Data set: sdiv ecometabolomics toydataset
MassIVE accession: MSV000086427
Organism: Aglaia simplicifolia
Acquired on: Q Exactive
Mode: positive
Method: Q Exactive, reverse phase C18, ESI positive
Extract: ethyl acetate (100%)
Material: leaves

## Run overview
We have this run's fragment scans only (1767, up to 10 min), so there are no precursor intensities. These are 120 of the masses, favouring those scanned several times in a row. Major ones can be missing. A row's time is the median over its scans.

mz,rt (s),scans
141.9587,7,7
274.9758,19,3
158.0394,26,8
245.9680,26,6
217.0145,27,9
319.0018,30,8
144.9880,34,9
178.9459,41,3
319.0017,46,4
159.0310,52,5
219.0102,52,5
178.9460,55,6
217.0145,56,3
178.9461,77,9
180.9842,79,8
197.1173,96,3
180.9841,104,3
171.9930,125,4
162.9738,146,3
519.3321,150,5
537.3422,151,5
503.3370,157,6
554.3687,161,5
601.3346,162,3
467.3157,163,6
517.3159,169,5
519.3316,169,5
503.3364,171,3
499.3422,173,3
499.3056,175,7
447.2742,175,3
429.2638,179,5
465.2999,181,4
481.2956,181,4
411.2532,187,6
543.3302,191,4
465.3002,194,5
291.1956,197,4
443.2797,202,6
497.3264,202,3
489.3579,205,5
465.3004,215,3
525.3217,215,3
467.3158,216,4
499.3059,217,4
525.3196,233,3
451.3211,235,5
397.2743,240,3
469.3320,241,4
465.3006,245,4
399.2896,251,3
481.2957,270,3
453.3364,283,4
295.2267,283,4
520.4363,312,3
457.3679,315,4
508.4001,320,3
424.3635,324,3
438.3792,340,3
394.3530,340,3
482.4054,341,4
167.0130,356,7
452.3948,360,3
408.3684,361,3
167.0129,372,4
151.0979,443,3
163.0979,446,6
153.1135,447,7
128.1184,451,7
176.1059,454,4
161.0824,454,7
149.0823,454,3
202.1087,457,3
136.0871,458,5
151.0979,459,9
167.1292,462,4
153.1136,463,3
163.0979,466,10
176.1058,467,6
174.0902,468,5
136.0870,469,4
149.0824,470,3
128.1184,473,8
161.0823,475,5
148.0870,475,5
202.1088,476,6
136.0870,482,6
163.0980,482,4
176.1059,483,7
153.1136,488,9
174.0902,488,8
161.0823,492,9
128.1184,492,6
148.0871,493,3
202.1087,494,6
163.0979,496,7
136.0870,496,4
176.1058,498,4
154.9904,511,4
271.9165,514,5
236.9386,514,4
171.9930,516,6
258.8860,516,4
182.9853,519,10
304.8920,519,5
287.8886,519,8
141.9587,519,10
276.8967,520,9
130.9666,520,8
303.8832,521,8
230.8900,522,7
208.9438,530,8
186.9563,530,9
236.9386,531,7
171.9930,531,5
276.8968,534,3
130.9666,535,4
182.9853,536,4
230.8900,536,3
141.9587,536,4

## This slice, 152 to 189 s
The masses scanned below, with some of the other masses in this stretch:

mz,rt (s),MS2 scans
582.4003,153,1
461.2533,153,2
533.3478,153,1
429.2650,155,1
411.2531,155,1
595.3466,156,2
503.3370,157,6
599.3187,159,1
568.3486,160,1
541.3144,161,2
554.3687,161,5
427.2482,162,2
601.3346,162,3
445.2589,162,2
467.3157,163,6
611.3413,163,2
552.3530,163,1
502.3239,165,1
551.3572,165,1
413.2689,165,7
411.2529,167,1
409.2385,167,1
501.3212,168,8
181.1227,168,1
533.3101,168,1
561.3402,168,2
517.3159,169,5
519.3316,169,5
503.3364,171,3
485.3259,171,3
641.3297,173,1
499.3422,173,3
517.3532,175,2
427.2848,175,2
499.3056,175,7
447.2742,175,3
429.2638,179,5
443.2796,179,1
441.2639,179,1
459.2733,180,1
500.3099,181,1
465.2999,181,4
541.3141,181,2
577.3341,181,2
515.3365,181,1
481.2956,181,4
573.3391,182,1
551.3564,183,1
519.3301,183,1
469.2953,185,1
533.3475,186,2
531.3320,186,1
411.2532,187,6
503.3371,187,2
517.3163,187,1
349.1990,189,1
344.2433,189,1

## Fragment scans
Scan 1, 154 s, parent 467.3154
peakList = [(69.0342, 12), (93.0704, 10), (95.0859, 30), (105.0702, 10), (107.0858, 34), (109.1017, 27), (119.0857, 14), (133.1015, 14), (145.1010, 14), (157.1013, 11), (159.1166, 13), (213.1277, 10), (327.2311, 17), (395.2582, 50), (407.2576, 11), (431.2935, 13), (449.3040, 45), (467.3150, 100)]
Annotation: Composition C30H43O4+; not identified further.
Fragment ions:
  69.0342 C4H5O+
  93.0704 C7H9+
  95.0859 C7H11+
  105.0702 C8H9+
  107.0858 C8H11+
  109.1017 C8H13+
  119.0857 C9H11+
  145.1010 C11H13+
  157.1013 C12H13+
  159.1166 C12H15+
  213.1277 C15H17O+
  395.2582 C26H35O3+ loss of C4H8O
  407.2576 C27H35O3+ loss of C3H8O
  467.3150 C30H43O4+ precursor

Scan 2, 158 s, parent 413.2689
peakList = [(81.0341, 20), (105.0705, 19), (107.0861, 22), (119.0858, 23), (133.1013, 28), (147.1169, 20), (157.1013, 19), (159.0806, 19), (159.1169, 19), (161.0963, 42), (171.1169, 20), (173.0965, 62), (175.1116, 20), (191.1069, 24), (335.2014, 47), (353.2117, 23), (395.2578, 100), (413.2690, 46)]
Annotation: Composition C26H37O4+; not identified further.
Fragment ions:
  81.0341 C5H5O+
  105.0705 C8H9+
  107.0861 C8H11+
  119.0858 C9H11+
  147.1169 C11H15+
  157.1013 C12H13+
  159.0806 C11H11O+
  159.1169 C12H15+
  161.0963 C11H13O+
  171.1169 C13H15+
  173.0965 C12H13O+
  175.1116 C12H15O+
  191.1069 C12H15O2+
  335.2014 C23H27O2+
  353.2117 C23H29O3+ loss of C3H8O
  395.2578 C26H35O3+ loss of H2O
  413.2690 C26H37O4+ precursor

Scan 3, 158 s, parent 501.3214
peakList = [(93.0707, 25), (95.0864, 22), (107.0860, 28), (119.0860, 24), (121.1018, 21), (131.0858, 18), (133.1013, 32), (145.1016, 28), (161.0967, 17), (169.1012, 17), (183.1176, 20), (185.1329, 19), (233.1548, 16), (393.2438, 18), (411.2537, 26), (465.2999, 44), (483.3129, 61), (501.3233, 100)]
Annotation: Composition C30H45O6+; not identified further.
Fragment ions:
  93.0707 C7H9+
  95.0864 C7H11+
  107.0860 C8H11+
  119.0860 C9H11+
  121.1018 C9H13+
  131.0858 C10H11+
  145.1016 C11H13+
  161.0967 C11H13O+
  169.1012 C13H13+
  183.1176 C14H15+
  185.1329 C14H17+
  233.1548 C15H21O2+
  411.2537 C26H35O4+ loss of C4H10O2
  465.2999 C30H41O4+ loss of 2 H2O
  483.3129 C30H43O5+ loss of H2O
  501.3233 C30H45O6+ precursor

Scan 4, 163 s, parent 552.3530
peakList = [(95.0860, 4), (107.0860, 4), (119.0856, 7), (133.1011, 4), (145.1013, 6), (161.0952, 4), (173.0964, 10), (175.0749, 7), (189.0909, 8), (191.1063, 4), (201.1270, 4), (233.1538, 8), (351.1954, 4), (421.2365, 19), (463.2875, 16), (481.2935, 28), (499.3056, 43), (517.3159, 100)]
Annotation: Ion formula probably C30H50NO8+.
Fragment ions:
  119.0856 C9H11+
  145.1013 C11H13+
  173.0964 C12H13O+
  175.0749 C11H11O2+
  189.0909 C12H13O2+
  233.1538 C15H21O2+
  463.2875 C30H39O4+
  499.3056 C30H43O6+ loss of 2 H2O + NH3
  517.3159 C30H45O7+ loss of H2O + NH3

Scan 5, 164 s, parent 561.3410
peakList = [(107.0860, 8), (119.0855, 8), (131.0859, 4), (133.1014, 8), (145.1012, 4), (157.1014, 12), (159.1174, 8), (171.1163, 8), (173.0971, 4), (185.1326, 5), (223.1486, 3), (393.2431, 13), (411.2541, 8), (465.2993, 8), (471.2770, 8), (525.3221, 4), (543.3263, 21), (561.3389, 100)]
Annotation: Ion formula probably C30H50NaO8+. This scan alone may not settle the call.
Fragment ions:
  107.0860 C8H11+
  119.0855 C9H11+
  131.0859 C10H11+
  145.1012 C11H13+
  157.1014 C12H13+
  159.1174 C12H15+
  173.0971 C12H13O+
  185.1326 C14H17+
  223.1486 C17H19+
  561.3389 C30H50NaO8+ precursor

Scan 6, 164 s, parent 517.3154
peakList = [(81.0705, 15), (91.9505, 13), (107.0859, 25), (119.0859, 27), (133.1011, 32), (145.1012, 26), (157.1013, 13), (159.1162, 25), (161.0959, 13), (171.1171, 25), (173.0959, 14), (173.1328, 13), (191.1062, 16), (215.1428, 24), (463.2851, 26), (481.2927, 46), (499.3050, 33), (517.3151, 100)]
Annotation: Likely formula C30H44O7 ([M+H]+, ion C30H45O7+).
Possible structures for C30H44O7 [M+H]+ (probability):
  Cucurbitacin D, CC(C)(O)C=CC(=O)C(C)(O)C1C(O)CC2(C)C3CC=C4C(CC(O)C(=O)C4(C)C)C3(C)C(=O)CC12C (0.23)
  Ganoderenic acid c, CC(=CC(=O)CC(C)C(=O)O)C1CC(O)C2(C)C3=C(C(=O)CC12C)C1(C)CCC(O)C(C)(C)C1CC3O (0.08)
  something else (0.69)
Fragment ions:
  81.0705 C6H9+
  107.0859 C8H11+
  119.0859 C9H11+
  145.1012 C11H13+
  157.1013 C12H13+
  161.0959 C11H13O+
  171.1171 C13H15+
  173.0959 C12H13O+
  173.1328 C13H17+
  215.1428 C15H19O+
  463.2851 C30H39O4+ loss of 3 H2O
  499.3050 C30H43O6+ loss of H2O
  517.3151 C30H45O7+ precursor

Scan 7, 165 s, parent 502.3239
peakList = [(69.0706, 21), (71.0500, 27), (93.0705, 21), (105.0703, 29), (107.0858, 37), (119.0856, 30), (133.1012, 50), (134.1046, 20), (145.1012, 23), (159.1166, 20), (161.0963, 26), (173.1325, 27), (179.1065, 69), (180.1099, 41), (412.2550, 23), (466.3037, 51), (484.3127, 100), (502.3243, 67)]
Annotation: Composition C30H45O6+; not identified further. The selected precursor is its M+1 isotope peak.

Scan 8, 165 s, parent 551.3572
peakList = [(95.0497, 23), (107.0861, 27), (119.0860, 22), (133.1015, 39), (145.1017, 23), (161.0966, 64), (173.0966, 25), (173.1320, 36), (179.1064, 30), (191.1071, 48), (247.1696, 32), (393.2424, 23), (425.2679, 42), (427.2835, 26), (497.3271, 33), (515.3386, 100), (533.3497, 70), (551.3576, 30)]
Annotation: Ion formula probably C31H51O8+.
Fragment ions:
  95.0497 C6H7O+
  107.0861 C8H11+
  119.0860 C9H11+
  145.1017 C11H13+
  161.0966 C11H13O+
  173.0966 C12H13O+
  179.1064 C11H15O2+
  191.1071 C12H15O2+
  247.1696 C16H23O2+
  497.3271 C31H45O5+ loss of 3 H2O
  515.3386 C31H47O6+ loss of 2 H2O
  533.3497 C31H49O7+ loss of H2O
  551.3576 C31H51O8+ precursor

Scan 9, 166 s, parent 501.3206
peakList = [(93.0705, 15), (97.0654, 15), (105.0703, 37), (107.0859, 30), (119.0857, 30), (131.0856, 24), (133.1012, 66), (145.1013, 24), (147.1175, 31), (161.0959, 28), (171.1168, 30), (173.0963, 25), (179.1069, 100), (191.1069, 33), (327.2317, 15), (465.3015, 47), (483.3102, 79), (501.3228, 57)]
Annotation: Composition C30H45O6+; not identified further.
Fragment ions:
  93.0705 C7H9+
  97.0654 C6H9O+
  105.0703 C8H9+
  107.0859 C8H11+
  119.0857 C9H11+
  131.0856 C10H11+
  145.1013 C11H13+
  147.1175 C11H15+
  161.0959 C11H13O+
  171.1168 C13H15+
  173.0963 C12H13O+
  179.1069 C11H15O2+
  191.1069 C12H15O2+
  327.2317 C22H31O2+
  465.3015 C30H41O4+ loss of 2 H2O
  483.3102 C30H43O5+ loss of H2O
  501.3228 C30H45O6+ precursor

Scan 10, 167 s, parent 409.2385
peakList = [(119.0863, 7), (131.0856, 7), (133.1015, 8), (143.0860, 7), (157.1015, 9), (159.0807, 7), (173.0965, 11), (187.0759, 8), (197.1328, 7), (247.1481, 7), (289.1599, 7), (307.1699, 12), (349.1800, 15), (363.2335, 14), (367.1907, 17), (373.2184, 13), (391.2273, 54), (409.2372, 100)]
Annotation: Ion formula probably C26H33O4+.
Fragment ions:
  119.0863 C9H11+
  131.0856 C10H11+
  143.0860 C11H11+
  157.1015 C12H13+
  159.0807 C11H11O+
  173.0965 C12H13O+
  187.0759 C12H11O2+
  197.1328 C15H17+
  247.1481 C19H19+
  289.1599 C21H21O+
  307.1699 C21H23O2+
  349.1800 C23H25O3+ loss of C3H8O
  363.2335 C25H31O2+ loss of CH2O2
  367.1907 C23H27O4+ loss of C3H6
  373.2184 C26H29O2+ loss of 2 H2O
  391.2273 C26H31O3+ loss of H2O
  409.2372 C26H33O4+ precursor

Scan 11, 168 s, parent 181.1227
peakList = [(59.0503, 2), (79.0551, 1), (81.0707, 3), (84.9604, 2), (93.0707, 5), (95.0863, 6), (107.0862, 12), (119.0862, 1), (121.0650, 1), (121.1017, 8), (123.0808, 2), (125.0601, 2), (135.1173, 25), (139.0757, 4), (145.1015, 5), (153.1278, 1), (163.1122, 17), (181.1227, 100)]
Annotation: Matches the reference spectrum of Dihydroactinidiolide. Formula C11H16O2, ion [M+H]+, structure CC1(C)CCCC2(C)OC(=O)C=C12.
Fragment ions:
  59.0503 C3H7O+
  79.0551 C6H7+
  81.0707 C6H9+
  93.0707 C7H9+ loss of C4H8O2
  95.0863 C7H11+ loss of C4H6O2
  107.0862 C8H11+ loss of C3H6O2
  119.0862 C9H11+ loss of C2H6O2
  121.0650 C8H9O+ loss of C3H8O
  121.1017 C9H13+ loss of C2H4O2
  123.0808 C8H11O+ loss of C3H6O
  125.0601 C7H9O2+ loss of C4H8
  135.1173 C10H15+ loss of CH2O2
  139.0757 C8H11O2+ loss of C3H6
  145.1015 C11H13+ loss of 2 H2O
  153.1278 C10H17O+ loss of CO
  163.1122 C11H15O+ loss of H2O
  181.1227 C11H17O2+ precursor

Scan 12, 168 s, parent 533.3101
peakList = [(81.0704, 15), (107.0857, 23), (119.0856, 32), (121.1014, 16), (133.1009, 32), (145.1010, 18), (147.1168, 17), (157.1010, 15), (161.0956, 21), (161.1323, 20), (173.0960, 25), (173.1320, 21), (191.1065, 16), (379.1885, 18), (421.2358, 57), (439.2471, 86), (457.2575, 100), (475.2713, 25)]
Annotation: Ion formula probably C30H45O8+.
Fragment ions:
  81.0704 C6H9+
  107.0857 C8H11+
  119.0856 C9H11+
  121.1014 C9H13+
  145.1010 C11H13+
  147.1168 C11H15+
  157.1010 C12H13+
  161.1323 C12H17+
  173.0960 C12H13O+
  191.1065 C12H15O2+
  475.2713 C27H39O7+ loss of C3H6O

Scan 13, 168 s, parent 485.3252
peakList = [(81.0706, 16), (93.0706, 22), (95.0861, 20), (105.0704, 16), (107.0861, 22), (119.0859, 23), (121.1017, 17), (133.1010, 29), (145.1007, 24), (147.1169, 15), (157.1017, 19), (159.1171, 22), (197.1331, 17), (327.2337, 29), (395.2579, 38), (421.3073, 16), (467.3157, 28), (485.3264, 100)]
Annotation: Composition C30H45O5+; not identified further.
Fragment ions:
  81.0706 C6H9+
  93.0706 C7H9+
  95.0861 C7H11+
  105.0704 C8H9+
  107.0861 C8H11+
  119.0859 C9H11+
  121.1017 C9H13+
  145.1007 C11H13+
  147.1169 C11H15+
  157.1017 C12H13+
  159.1171 C12H15+
  197.1331 C15H17+
  327.2337 C22H31O2+
  395.2579 C26H35O3+ loss of C4H10O2
  467.3157 C30H43O4+ loss of H2O
  485.3264 C30H45O5+ precursor

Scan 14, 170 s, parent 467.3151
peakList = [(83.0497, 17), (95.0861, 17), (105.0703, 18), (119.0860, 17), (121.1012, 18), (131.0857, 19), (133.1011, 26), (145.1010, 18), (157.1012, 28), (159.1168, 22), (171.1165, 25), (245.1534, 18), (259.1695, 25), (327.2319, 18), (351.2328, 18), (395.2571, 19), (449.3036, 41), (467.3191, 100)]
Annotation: Composition C30H43O4+; not identified further.
Fragment ions:
  83.0497 C5H7O+
  95.0861 C7H11+
  105.0703 C8H9+
  119.0860 C9H11+
  121.1012 C9H13+
  131.0857 C10H11+
  145.1010 C11H13+
  157.1012 C12H13+
  159.1168 C12H15+
  171.1165 C13H15+
  245.1534 C16H21O2+
  259.1695 C17H23O2+
  327.2319 C22H31O2+
  351.2328 C24H31O2+
  467.3191 C30H43O4+ precursor

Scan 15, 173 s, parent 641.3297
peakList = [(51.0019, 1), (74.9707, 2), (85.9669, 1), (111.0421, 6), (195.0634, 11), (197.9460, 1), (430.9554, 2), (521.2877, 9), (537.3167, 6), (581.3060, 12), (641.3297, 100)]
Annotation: Ion formula probably C34H50NaO10+.
Fragment ions:
  111.0421 C4H8NaO2+
  195.0634 C8H12NaO4+
  521.2877 C30H42NaO6+
  641.3297 C34H50NaO10+ precursor

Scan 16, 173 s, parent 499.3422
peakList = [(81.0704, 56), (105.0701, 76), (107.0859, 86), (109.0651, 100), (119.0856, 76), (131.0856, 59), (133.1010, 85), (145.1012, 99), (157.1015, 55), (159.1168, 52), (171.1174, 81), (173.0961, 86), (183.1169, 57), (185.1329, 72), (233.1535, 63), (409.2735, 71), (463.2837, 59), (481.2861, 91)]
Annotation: Composition C31H47O5+; not identified further.
Fragment ions:
  81.0704 C6H9+
  105.0701 C8H9+
  107.0859 C8H11+
  109.0651 C7H9O+
  119.0856 C9H11+
  131.0856 C10H11+
  145.1012 C11H13+
  157.1015 C12H13+
  159.1168 C12H15+
  171.1174 C13H15+
  173.0961 C12H13O+
  183.1169 C14H15+
  185.1329 C14H17+
  233.1535 C15H21O2+
  409.2735 C27H37O3+ loss of C4H10O2

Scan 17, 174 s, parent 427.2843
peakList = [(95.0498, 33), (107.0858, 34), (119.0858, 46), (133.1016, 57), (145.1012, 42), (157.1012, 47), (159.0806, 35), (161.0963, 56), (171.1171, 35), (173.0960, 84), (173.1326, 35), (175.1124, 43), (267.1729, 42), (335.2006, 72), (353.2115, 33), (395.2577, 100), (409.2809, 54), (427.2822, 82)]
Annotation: Formula candidates: C27H39O4+, score 0.81. If C27H39O4+: assigned product ions: 395.2577 C26H35O3+, 353.2115 C23H29O3+, 175.1124 C12H15O+, 173.1326 C13H17+, 173.0960 C12H13O+, 171.1171 C13H15+, 161.0963 C11H13O+, 159.0806 C11H11O+, 157.1012 C12H13+, 145.1012 C11H13+, 119.0858 C9H11+, 107.0858 C8H11+, 95.0498 C6H7O+. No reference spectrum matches.

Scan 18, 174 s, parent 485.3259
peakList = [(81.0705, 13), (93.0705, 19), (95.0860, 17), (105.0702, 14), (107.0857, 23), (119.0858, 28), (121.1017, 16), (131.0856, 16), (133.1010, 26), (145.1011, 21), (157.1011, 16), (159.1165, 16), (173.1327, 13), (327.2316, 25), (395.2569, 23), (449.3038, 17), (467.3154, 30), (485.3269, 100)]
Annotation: Composition C30H45O5+; not identified further.
Fragment ions:
  81.0705 C6H9+
  93.0705 C7H9+
  95.0860 C7H11+
  105.0702 C8H9+
  107.0857 C8H11+
  119.0858 C9H11+
  121.1017 C9H13+
  131.0856 C10H11+
  145.1011 C11H13+
  157.1011 C12H13+
  159.1165 C12H15+
  173.1327 C13H17+
  327.2316 C22H31O2+
  467.3154 C30H43O4+ loss of H2O
  485.3269 C30H45O5+ precursor

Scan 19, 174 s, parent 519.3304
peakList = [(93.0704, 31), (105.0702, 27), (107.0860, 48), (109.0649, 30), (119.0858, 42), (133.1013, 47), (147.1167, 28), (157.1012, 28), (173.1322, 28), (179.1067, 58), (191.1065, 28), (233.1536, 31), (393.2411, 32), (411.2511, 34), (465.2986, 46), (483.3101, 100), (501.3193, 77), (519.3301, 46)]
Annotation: Composition C30H47O7+; not identified further.
Fragment ions:
  93.0704 C7H9+
  105.0702 C8H9+
  107.0860 C8H11+
  109.0649 C7H9O+
  119.0858 C9H11+
  147.1167 C11H15+
  157.1012 C12H13+
  173.1322 C13H17+
  179.1067 C11H15O2+
  191.1065 C12H15O2+
  233.1536 C15H21O2+
  483.3101 C30H43O5+ loss of 2 H2O
  519.3301 C30H47O7+ precursor

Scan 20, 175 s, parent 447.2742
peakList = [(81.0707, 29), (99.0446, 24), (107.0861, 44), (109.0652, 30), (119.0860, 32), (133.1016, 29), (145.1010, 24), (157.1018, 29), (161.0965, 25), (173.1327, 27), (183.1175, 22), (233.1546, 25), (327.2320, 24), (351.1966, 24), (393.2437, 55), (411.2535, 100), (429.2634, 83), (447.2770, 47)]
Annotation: Composition C26H39O6+; not identified further.
Fragment ions:
  81.0707 C6H9+
  99.0446 C5H7O2+
  107.0861 C8H11+
  109.0652 C7H9O+
  119.0860 C9H11+
  145.1010 C11H13+
  157.1018 C12H13+
  161.0965 C11H13O+
  173.1327 C13H17+
  183.1175 C14H15+
  233.1546 C15H21O2+
  327.2320 C22H31O2+
  351.1966 C23H27O3+
  393.2437 C26H33O3+ loss of 3 H2O
  411.2535 C26H35O4+ loss of 2 H2O
  429.2634 C26H37O5+ loss of H2O
  447.2770 C26H39O6+ precursor

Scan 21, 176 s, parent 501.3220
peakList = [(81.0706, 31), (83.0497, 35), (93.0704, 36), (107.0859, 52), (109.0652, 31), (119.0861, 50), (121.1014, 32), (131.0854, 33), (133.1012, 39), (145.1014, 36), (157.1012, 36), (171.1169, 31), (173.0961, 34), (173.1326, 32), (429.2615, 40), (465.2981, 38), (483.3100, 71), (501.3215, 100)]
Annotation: Composition C30H45O6+; not identified further.
Fragment ions:
  81.0706 C6H9+
  83.0497 C5H7O+
  93.0704 C7H9+
  107.0859 C8H11+
  109.0652 C7H9O+
  119.0861 C9H11+
  121.1014 C9H13+
  131.0854 C10H11+
  145.1014 C11H13+
  157.1012 C12H13+
  171.1169 C13H15+
  173.0961 C12H13O+
  173.1326 C13H17+
  483.3100 C30H43O5+ loss of H2O
  501.3215 C30H45O6+ precursor

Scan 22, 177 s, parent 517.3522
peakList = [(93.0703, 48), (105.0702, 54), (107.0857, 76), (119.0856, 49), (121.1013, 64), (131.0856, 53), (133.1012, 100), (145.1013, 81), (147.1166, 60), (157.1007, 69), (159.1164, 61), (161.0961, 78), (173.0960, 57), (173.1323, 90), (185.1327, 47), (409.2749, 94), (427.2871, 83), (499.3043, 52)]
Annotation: Composition C31H49O6+; not identified further.
Fragment ions:
  93.0703 C7H9+
  105.0702 C8H9+
  107.0857 C8H11+
  119.0856 C9H11+
  121.1013 C9H13+
  131.0856 C10H11+
  145.1013 C11H13+
  147.1166 C11H15+
  157.1007 C12H13+
  159.1164 C12H15+
  161.0961 C11H13O+
  173.0960 C12H13O+
  173.1323 C13H17+
  185.1327 C14H17+
  427.2871 C27H39O4+ loss of C4H10O2

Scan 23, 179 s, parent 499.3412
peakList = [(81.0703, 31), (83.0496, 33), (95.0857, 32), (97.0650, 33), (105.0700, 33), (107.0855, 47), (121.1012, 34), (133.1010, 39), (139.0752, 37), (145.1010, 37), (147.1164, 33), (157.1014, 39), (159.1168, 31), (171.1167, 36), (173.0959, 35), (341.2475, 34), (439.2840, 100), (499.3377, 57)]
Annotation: Formula candidates: C31H47O5+, score 0.71. If C31H47O5+: assigned product ions: 439.2840 C28H39O4+, 341.2475 C23H33O2+, 173.0959 C12H13O+, 171.1167 C13H15+, 159.1168 C12H15+, 157.1014 C12H13+, 147.1164 C11H15+, 145.1010 C11H13+, 139.0752 C8H11O2+, 121.1012 C9H13+, 107.0855 C8H11+, 105.0700 C8H9+, 97.0650 C6H9O+, 95.0857 C7H11+, 83.0496 C5H7O+, 81.0703 C6H9+. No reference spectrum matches. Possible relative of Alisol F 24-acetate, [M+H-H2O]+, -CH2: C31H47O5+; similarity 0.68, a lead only.

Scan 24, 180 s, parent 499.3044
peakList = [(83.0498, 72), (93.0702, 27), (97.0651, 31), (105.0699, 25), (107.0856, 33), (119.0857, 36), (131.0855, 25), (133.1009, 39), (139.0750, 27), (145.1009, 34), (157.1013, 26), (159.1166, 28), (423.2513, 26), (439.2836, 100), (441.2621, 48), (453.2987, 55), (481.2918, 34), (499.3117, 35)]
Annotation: Composition C30H43O6+; not identified further.
Fragment ions:
  83.0498 C5H7O+
  93.0702 C7H9+
  97.0651 C6H9O+
  105.0699 C8H9+
  107.0856 C8H11+
  119.0857 C9H11+
  131.0855 C10H11+
  139.0750 C8H11O2+
  145.1009 C11H13+
  157.1013 C12H13+
  159.1166 C12H15+
  499.3117 C30H43O6+ precursor

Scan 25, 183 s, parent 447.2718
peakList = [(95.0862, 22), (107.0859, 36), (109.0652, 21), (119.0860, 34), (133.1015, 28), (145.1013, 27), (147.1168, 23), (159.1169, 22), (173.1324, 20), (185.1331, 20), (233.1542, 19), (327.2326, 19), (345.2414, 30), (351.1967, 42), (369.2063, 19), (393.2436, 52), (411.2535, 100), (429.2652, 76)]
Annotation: Composition C26H39O6+; not identified further.
Fragment ions:
  95.0862 C7H11+
  107.0859 C8H11+
  109.0652 C7H9O+
  119.0860 C9H11+
  145.1013 C11H13+
  147.1168 C11H15+
  159.1169 C12H15+
  173.1324 C13H17+
  185.1331 C14H17+
  233.1542 C15H21O2+
  327.2326 C22H31O2+
  351.1967 C23H27O3+
  369.2063 C23H29O4+
  393.2436 C26H33O3+ loss of 3 H2O
  411.2535 C26H35O4+ loss of 2 H2O
  429.2652 C26H37O5+ loss of H2O

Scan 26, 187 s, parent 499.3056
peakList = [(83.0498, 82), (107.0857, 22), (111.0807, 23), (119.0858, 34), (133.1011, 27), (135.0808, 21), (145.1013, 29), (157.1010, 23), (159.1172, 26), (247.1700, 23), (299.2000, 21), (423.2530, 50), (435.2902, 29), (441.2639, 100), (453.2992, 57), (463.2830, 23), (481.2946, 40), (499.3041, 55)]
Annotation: Composition C30H43O6+; not identified further.
Fragment ions:
  83.0498 C5H7O+
  107.0857 C8H11+
  111.0807 C7H11O+
  119.0858 C9H11+
  135.0808 C9H11O+
  145.1013 C11H13+
  157.1010 C12H13+
  159.1172 C12H15+
  247.1700 C16H23O2+
  423.2530 C27H35O4+ loss of C3H8O2
  435.2902 C29H39O3+ loss of CH2O2 + H2O
  441.2639 C27H37O5+ loss of C3H6O
  481.2946 C30H41O5+ loss of H2O
  499.3041 C30H43O6+ precursor

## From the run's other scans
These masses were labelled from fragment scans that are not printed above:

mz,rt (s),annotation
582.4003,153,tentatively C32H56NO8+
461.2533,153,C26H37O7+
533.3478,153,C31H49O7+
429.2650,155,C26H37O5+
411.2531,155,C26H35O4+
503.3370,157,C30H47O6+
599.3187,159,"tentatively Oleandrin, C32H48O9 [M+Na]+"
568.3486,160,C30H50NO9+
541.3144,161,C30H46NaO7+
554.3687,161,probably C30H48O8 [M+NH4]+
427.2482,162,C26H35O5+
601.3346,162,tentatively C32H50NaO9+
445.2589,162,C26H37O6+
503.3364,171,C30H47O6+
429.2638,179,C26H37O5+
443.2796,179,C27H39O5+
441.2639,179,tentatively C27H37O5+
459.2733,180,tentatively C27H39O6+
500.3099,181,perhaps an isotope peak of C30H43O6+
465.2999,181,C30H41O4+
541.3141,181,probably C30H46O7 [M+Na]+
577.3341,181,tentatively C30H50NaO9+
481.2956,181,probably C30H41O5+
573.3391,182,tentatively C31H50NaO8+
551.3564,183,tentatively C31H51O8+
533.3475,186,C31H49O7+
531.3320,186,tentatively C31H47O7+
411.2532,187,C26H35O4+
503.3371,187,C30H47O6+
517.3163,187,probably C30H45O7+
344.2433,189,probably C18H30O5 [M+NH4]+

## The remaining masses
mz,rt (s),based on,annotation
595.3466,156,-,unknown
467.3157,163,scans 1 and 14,C30H43O4+
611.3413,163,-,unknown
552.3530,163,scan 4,tentatively C30H50NO8+
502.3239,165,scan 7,perhaps an isotope peak of C30H45O6+
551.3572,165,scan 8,tentatively C31H51O8+
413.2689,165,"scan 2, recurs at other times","C26H37O4+ (perhaps background, or a peak's tail)"
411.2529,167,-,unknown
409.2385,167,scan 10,tentatively C26H33O4+
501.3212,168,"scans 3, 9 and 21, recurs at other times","C30H45O6+ (perhaps background, or a peak's tail)"
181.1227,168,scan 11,"putatively Dihydroactinidiolide, C11H16O2 [M+H]+"
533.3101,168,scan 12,tentatively C30H45O8+
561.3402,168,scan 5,tentatively C30H50NaO8+
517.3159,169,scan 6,probably C30H44O7 [M+H]+
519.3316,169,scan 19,C30H47O7+
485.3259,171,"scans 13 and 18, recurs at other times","C30H45O5+ (perhaps background, or a peak's tail)"
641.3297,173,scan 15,tentatively C34H50NaO10+
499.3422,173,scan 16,C31H47O5+
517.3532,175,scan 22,C31H49O6+
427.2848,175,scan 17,unknown
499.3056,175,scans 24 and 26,C30H43O6+
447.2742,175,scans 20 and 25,C26H39O6+
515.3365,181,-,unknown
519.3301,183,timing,probably [M+H]+ of the molecule that gives 541.3141 (C30H46O7)
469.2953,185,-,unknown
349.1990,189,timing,probably [M+Na]+ of the molecule that gives 344.2433 (C18H30O5)

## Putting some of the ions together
- At 181 s, 2 masses probably come from one molecule, C30H46O7: 541.3141 [M+Na]+ and 519.3301 [M+H]+.
- At 189 s, 2 masses probably come from one molecule, C18H30O5: 344.2433 [M+NH4]+ and 349.1990 [M+Na]+.